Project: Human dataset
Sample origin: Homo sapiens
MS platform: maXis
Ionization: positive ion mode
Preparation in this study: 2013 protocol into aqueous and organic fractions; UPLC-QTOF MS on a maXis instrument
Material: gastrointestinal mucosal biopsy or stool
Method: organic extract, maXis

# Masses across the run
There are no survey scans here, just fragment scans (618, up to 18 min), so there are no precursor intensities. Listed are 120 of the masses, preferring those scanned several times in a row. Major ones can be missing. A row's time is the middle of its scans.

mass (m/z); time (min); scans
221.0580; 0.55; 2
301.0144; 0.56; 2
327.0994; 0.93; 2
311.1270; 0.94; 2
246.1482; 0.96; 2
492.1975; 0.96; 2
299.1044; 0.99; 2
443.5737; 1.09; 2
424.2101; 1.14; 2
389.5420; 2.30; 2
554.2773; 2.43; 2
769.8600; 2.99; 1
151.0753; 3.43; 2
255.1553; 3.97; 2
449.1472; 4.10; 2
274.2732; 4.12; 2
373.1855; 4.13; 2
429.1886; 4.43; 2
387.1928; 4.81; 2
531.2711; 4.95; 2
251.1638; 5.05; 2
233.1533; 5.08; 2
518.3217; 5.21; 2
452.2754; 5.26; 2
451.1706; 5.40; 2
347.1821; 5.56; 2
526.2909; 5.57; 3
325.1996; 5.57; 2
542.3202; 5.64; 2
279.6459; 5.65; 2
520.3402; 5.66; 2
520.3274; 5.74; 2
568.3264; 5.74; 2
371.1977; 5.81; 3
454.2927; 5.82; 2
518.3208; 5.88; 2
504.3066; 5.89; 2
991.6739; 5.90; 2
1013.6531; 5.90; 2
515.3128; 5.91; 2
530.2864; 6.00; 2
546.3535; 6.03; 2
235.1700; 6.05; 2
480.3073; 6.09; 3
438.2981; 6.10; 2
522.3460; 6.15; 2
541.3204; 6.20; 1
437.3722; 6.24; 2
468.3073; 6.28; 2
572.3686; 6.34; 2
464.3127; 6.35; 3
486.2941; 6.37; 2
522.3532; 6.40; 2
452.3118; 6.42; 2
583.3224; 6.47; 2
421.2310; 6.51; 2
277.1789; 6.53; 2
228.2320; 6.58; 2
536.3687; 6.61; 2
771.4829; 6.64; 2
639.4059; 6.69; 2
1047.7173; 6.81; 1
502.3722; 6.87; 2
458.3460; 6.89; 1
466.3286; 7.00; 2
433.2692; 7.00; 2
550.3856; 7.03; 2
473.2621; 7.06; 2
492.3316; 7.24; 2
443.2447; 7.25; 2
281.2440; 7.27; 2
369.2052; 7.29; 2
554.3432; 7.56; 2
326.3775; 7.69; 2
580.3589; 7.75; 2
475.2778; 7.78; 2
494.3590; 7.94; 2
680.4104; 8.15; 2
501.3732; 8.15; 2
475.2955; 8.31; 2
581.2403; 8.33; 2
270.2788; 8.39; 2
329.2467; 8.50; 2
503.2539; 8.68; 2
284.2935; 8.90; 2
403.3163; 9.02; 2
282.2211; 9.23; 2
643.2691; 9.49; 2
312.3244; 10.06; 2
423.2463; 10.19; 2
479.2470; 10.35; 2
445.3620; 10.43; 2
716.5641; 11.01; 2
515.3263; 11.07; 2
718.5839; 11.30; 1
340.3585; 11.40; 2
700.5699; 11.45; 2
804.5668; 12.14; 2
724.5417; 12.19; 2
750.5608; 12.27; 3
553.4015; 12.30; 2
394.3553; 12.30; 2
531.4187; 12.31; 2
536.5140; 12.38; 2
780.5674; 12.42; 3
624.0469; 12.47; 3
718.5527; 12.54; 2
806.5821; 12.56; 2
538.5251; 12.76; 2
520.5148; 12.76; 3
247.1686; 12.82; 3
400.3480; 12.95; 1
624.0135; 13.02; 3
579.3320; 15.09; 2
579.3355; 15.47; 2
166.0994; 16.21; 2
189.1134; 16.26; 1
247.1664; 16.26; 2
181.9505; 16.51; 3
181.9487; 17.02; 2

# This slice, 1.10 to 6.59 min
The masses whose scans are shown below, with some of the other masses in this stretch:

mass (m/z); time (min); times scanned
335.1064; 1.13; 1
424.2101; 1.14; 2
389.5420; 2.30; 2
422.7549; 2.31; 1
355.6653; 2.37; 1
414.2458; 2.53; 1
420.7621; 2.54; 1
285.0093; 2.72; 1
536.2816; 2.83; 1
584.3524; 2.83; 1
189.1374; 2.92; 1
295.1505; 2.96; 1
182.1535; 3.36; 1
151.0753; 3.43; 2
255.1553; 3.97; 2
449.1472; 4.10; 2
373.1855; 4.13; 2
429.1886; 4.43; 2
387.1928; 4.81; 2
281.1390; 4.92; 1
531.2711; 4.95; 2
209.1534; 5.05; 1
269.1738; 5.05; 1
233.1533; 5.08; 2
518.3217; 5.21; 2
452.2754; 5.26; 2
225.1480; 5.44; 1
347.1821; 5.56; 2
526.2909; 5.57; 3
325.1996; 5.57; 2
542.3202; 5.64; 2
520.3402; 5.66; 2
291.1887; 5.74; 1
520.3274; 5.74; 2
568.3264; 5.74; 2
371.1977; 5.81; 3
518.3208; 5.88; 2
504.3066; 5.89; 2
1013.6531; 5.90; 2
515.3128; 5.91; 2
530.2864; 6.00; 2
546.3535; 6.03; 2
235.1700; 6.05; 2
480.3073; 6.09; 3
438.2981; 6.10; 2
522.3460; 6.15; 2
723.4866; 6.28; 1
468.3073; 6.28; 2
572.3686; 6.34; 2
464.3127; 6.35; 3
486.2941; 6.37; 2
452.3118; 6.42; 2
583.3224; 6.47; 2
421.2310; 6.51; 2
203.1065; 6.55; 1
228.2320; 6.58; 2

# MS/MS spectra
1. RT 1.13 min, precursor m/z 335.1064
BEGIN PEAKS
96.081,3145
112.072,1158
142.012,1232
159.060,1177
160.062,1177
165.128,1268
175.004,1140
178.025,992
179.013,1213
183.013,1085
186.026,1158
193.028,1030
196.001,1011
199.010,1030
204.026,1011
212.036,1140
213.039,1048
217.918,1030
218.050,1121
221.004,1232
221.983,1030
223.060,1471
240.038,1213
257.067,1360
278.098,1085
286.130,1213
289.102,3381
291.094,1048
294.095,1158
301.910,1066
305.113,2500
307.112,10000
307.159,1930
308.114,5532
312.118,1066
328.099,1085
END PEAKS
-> Precursor loses CO to 307.112, CH2O2 to 289.102. Low-mass fragments fit 96.081 C6H10N+.

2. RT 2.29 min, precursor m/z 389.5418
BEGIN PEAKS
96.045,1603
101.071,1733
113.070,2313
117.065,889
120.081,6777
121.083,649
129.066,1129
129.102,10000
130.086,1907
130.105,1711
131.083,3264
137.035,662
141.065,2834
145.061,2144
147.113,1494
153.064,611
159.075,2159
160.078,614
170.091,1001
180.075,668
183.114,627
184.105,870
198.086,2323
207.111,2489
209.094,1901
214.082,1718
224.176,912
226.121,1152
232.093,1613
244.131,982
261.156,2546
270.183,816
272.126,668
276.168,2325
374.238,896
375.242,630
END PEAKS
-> Low-mass fragments fit 120.081 C8H10N+, 117.065 C4H9N2O2+, 101.071 C4H9N2O+. Possible markers: 120.081 (phenylalanine immonium).

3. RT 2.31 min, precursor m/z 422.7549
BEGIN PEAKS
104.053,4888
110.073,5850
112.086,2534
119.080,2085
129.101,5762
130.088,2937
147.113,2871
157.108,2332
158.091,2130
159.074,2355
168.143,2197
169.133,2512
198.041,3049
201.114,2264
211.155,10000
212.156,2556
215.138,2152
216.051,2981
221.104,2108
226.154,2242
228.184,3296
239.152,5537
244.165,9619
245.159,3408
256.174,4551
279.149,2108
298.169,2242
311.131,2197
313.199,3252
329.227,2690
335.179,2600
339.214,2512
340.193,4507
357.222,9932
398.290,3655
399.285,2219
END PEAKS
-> Low-mass fragments fit 119.080 C4H11N2O2+.

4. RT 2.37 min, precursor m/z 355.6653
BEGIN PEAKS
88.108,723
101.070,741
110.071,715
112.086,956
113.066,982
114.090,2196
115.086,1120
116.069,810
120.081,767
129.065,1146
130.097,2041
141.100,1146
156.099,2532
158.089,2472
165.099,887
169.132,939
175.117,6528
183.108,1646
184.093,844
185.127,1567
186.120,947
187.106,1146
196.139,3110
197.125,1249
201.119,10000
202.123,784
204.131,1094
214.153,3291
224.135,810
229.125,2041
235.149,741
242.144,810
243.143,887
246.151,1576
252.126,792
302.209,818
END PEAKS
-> Low-mass fragments fit 120.081 C8H10N+, 115.086 C5H11N2O+, 101.070 C4H9N2O+.

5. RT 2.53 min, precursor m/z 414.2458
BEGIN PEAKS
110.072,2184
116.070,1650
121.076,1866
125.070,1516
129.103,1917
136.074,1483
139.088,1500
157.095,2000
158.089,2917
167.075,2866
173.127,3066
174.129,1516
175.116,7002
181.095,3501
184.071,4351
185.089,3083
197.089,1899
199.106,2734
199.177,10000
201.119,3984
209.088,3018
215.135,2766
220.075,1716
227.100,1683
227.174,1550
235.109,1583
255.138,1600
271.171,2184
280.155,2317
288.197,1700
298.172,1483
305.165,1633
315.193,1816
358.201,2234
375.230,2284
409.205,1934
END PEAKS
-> Low-mass fragments fit 139.088 C7H11N2O+, 116.070 C5H10NO2+.

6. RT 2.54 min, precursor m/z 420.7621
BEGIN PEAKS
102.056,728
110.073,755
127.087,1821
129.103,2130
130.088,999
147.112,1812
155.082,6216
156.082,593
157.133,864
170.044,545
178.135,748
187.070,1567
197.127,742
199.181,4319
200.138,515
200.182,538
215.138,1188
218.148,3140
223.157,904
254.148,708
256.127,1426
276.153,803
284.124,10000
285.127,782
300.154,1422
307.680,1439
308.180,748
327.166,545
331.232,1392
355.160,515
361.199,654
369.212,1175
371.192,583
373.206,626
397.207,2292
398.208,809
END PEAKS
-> Low-mass fragments fit 130.088 C6H12NO2+, 129.103 C6H13N2O+, 102.056 C4H8NO2+.

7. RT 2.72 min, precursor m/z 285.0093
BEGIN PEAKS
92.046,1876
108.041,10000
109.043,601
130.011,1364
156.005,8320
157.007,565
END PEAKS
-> Formula candidates: C9H9N4O3S2+ 0.09.

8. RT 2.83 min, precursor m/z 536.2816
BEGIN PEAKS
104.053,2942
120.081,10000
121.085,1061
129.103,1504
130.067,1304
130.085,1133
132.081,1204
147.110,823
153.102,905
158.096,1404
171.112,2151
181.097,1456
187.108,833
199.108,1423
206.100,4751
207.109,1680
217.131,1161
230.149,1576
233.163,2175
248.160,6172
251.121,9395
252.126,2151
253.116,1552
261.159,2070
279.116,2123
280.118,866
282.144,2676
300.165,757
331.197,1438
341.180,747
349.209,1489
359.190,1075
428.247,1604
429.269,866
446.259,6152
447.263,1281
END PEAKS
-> Low-mass fragments fit 132.081 C9H10N+, 120.081 C8H10N+. Possible markers: 120.081 (phenylalanine immonium).

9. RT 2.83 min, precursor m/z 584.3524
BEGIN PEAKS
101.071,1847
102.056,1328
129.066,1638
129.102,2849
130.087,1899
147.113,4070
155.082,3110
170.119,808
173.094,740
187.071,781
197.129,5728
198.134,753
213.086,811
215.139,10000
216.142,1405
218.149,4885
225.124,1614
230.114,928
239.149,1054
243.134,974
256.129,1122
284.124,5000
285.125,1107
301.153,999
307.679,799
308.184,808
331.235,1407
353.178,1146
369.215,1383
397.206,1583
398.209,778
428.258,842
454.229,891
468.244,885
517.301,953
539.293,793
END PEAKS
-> Low-mass fragments fit 170.119 C9H16NO2+, 130.087 C6H12NO2+, 102.056 C4H8NO2+, 101.071 C4H9N2O+.

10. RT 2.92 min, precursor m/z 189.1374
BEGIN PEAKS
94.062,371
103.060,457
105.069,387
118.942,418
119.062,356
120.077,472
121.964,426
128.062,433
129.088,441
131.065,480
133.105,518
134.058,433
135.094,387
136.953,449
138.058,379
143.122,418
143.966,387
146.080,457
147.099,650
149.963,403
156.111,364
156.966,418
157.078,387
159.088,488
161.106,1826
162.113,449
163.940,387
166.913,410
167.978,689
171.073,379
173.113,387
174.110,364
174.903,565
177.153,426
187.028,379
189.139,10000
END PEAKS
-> Ion formula probably C12H17N2+. A better scan would help confirm this.

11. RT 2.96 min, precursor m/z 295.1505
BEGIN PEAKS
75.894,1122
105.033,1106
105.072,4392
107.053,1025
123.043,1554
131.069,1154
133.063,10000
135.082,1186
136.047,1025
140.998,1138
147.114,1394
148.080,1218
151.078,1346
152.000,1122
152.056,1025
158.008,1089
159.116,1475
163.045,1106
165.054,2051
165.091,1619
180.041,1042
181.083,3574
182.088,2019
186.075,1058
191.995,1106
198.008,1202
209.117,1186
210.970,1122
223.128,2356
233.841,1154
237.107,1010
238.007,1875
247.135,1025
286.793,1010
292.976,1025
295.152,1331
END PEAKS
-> Ion formula probably C16H23O5+. A better scan would help confirm this. Some main peaks are unassigned, so the spectrum may be mixed.

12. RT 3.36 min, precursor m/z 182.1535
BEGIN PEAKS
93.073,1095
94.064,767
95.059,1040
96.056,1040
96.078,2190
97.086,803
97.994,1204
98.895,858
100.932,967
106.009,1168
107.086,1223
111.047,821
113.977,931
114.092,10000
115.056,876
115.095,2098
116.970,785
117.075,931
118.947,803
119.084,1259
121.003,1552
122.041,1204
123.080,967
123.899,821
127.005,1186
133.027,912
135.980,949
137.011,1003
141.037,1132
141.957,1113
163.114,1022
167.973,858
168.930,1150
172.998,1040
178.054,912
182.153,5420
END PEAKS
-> C11H20NO+; most likely C11H19NO as [M+H]+. No structure assigned. Some main peaks are unassigned, so the spectrum may be mixed.

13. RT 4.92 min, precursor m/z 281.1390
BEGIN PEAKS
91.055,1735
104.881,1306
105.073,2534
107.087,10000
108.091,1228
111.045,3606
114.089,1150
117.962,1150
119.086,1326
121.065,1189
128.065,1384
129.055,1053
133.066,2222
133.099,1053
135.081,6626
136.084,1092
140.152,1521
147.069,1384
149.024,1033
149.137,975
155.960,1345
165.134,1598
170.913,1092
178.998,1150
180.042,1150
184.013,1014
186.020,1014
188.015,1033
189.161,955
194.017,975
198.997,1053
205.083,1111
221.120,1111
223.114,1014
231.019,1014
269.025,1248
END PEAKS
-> C15H21O5+; most likely C15H20O5 as [M+H]+. No structure assigned. Some main peaks are unassigned, so the spectrum may be mixed.

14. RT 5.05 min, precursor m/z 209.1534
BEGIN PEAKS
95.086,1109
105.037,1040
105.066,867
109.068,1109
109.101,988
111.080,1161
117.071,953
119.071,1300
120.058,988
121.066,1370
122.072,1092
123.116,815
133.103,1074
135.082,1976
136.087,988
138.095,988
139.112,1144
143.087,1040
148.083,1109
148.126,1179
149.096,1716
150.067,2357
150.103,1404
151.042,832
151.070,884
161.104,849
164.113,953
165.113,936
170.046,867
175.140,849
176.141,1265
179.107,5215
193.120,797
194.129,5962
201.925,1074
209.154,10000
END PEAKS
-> Ion formula C13H21O2+; adduct and structure open.
Peak assignments:
209.154 precursor
179.107 C11H15O2+
149.096 C10H13O+
143.087 C11H11+
139.112 C9H15O+
133.103 C10H13+
123.116 C9H15+
121.066 C8H9O+
111.080 C7H11O+
109.101 C8H13+
95.086 C7H11+
Candidates for C13H20O2 [M+H]+, with the chance of each:
0.07 CC1CC=C2C(C)(C)CC(=O)CC2(C)O1
0.05 2,6-ditert-butylpyran-4-one, CC(C)(C)c1cc(=O)cc(C(C)(C)C)o1
0.88 none of these

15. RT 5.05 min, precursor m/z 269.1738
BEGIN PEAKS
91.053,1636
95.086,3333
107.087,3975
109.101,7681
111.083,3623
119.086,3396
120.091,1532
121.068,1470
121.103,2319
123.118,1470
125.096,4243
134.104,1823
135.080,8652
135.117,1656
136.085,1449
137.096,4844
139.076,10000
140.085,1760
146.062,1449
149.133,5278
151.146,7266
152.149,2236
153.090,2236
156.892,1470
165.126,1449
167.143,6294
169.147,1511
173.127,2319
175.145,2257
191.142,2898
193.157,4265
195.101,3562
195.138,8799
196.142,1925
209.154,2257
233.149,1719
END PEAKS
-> Ion formula C15H25O4+; adduct and structure open.
Peak assignments:
209.154 C13H21O2+
195.138 C12H19O2+
195.101 C11H15O3+
193.157 C13H21O+
191.142 C13H19O+
167.143 C11H19O+
153.090 C9H13O2+
149.133 C11H17+
139.076 C8H11O2+
137.096 C9H13O+
135.117 C10H15+
135.080 C9H11O+
125.096 C8H13O+
123.118 C9H15+
121.103 C9H13+
119.086 C9H11+
109.101 C8H13+
107.087 C8H11+
95.086 C7H11+

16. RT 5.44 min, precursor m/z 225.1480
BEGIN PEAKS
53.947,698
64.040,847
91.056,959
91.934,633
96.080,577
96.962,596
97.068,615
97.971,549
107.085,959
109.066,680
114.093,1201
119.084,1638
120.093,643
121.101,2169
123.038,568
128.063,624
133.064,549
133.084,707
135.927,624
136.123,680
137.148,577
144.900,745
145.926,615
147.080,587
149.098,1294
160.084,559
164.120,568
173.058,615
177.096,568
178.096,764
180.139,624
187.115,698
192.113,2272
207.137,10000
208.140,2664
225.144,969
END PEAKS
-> Ion formula C13H21O3+; adduct and structure open.
Peak assignments:
207.137 C13H19O2+
147.080 C10H11O+
121.101 C9H13+
119.084 C9H11+
109.066 C7H9O+
107.085 C8H11+
91.056 C7H7+

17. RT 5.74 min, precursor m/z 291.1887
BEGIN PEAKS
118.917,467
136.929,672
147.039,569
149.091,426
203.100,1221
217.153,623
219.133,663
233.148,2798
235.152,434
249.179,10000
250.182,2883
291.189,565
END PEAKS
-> Precursor loses C2H2O to 249.179. Formula candidates: C13H27N2O5+ 0.12.

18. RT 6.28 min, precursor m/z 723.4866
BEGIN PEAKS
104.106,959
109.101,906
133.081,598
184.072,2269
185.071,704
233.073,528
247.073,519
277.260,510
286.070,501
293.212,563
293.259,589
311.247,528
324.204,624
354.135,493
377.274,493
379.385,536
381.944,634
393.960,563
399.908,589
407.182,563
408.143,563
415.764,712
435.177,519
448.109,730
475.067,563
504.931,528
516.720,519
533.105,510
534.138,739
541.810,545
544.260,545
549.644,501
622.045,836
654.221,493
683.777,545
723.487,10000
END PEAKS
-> Low-mass fragments fit 109.101 C8H13+, 104.106 C5H14NO+. Possible markers: 104.106 (choline).

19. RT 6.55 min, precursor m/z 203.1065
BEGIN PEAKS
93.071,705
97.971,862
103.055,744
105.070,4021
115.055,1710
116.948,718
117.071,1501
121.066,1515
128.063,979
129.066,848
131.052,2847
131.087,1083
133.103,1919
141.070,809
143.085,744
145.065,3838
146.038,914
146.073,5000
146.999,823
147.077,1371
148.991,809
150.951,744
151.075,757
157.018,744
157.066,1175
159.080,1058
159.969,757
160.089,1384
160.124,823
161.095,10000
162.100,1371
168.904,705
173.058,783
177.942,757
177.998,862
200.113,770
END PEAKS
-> Ion formula probably C13H15O2+.
Peak assignments:
161.095 C11H13O+
159.080 C11H11O+
157.066 C11H9O+
151.075 C9H11O2+
145.065 C10H9O+
143.085 C11H11+
141.070 C11H9+
121.066 C8H9O+
117.071 C9H9+
115.055 C9H7+
105.070 C8H9+
103.055 C8H7+

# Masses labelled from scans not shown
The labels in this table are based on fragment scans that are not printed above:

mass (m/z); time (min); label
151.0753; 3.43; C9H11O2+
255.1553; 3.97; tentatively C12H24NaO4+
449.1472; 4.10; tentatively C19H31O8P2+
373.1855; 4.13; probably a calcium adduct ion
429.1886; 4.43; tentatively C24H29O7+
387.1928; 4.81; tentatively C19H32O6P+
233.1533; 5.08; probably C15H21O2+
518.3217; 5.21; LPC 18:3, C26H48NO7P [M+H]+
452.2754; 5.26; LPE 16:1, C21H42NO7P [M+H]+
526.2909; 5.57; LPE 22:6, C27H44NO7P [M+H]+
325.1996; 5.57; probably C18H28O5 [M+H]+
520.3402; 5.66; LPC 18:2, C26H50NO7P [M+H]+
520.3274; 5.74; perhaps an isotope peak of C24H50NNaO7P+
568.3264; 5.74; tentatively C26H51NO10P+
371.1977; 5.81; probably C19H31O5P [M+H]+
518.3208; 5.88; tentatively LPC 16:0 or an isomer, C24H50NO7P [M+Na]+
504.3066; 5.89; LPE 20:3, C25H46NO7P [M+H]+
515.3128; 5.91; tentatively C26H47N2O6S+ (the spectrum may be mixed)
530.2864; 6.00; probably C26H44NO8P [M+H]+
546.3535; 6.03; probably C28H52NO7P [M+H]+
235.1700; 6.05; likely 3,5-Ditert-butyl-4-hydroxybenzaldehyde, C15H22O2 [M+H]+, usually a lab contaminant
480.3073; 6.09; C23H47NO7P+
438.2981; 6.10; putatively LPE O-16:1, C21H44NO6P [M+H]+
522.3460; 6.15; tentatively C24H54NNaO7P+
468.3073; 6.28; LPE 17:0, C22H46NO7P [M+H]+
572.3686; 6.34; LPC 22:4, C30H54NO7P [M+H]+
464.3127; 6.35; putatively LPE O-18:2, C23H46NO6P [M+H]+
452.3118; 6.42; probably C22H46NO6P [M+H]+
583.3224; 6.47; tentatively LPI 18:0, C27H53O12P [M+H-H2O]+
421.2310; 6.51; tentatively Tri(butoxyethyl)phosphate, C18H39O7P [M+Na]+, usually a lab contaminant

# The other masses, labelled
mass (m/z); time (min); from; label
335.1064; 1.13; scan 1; no label
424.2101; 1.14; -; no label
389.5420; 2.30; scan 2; no label
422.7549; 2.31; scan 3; no label
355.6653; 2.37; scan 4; no label
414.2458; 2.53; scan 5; no label
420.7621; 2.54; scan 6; no label
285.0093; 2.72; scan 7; no label
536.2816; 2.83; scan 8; no label
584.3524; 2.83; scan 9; no label
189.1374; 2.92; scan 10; tentatively C12H17N2+
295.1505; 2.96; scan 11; tentatively C16H23O5+ (the spectrum may be mixed)
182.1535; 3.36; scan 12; probably C11H19NO [M+H]+ (the spectrum may be mixed)
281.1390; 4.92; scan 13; probably C15H20O5 [M+H]+ (the spectrum may be mixed)
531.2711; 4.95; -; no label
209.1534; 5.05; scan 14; C13H21O2+
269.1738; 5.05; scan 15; C15H25O4+
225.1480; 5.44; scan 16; C13H21O3+
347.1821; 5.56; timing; probably [M+Na]+ of the molecule that gives 325.1996 (C18H28O5)
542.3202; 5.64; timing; probably [M+Na]+ of the molecule that gives 520.3402 (LPC 18:2)
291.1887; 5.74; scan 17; no label
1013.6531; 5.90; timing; probably [2M+Na]+ of the molecule that gives 518.3208 (tentatively LPC 16:0 or an isomer)
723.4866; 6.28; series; probably a PEG-type polymer or detergent, one of a series with steps of C2H4O
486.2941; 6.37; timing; probably [M+Na]+ of the molecule that gives 464.3127 (putatively LPE O-18:2)
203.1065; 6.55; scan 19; tentatively C13H15O2+
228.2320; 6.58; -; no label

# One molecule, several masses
- At 5.57 min, 2 masses probably come from one molecule, C18H28O5: 325.1996 [M+H]+ and 347.1821 [M+Na]+.
- At 5.66 min, 2 masses probably come from one molecule, LPC 18:2 (C26H50NO7P): 520.3402 [M+H]+ and 542.3202 [M+Na]+.
- At 5.88 min, 2 masses probably come from one molecule, tentatively LPC 16:0 or an isomer (C24H50NO7P): 518.3208 [M+Na]+ and 1013.6531 [2M+Na]+.
- At 6.35 min, 2 masses probably come from one molecule, putatively LPE O-18:2 (C23H46NO6P): 464.3127 [M+H]+ and 486.2941 [M+Na]+.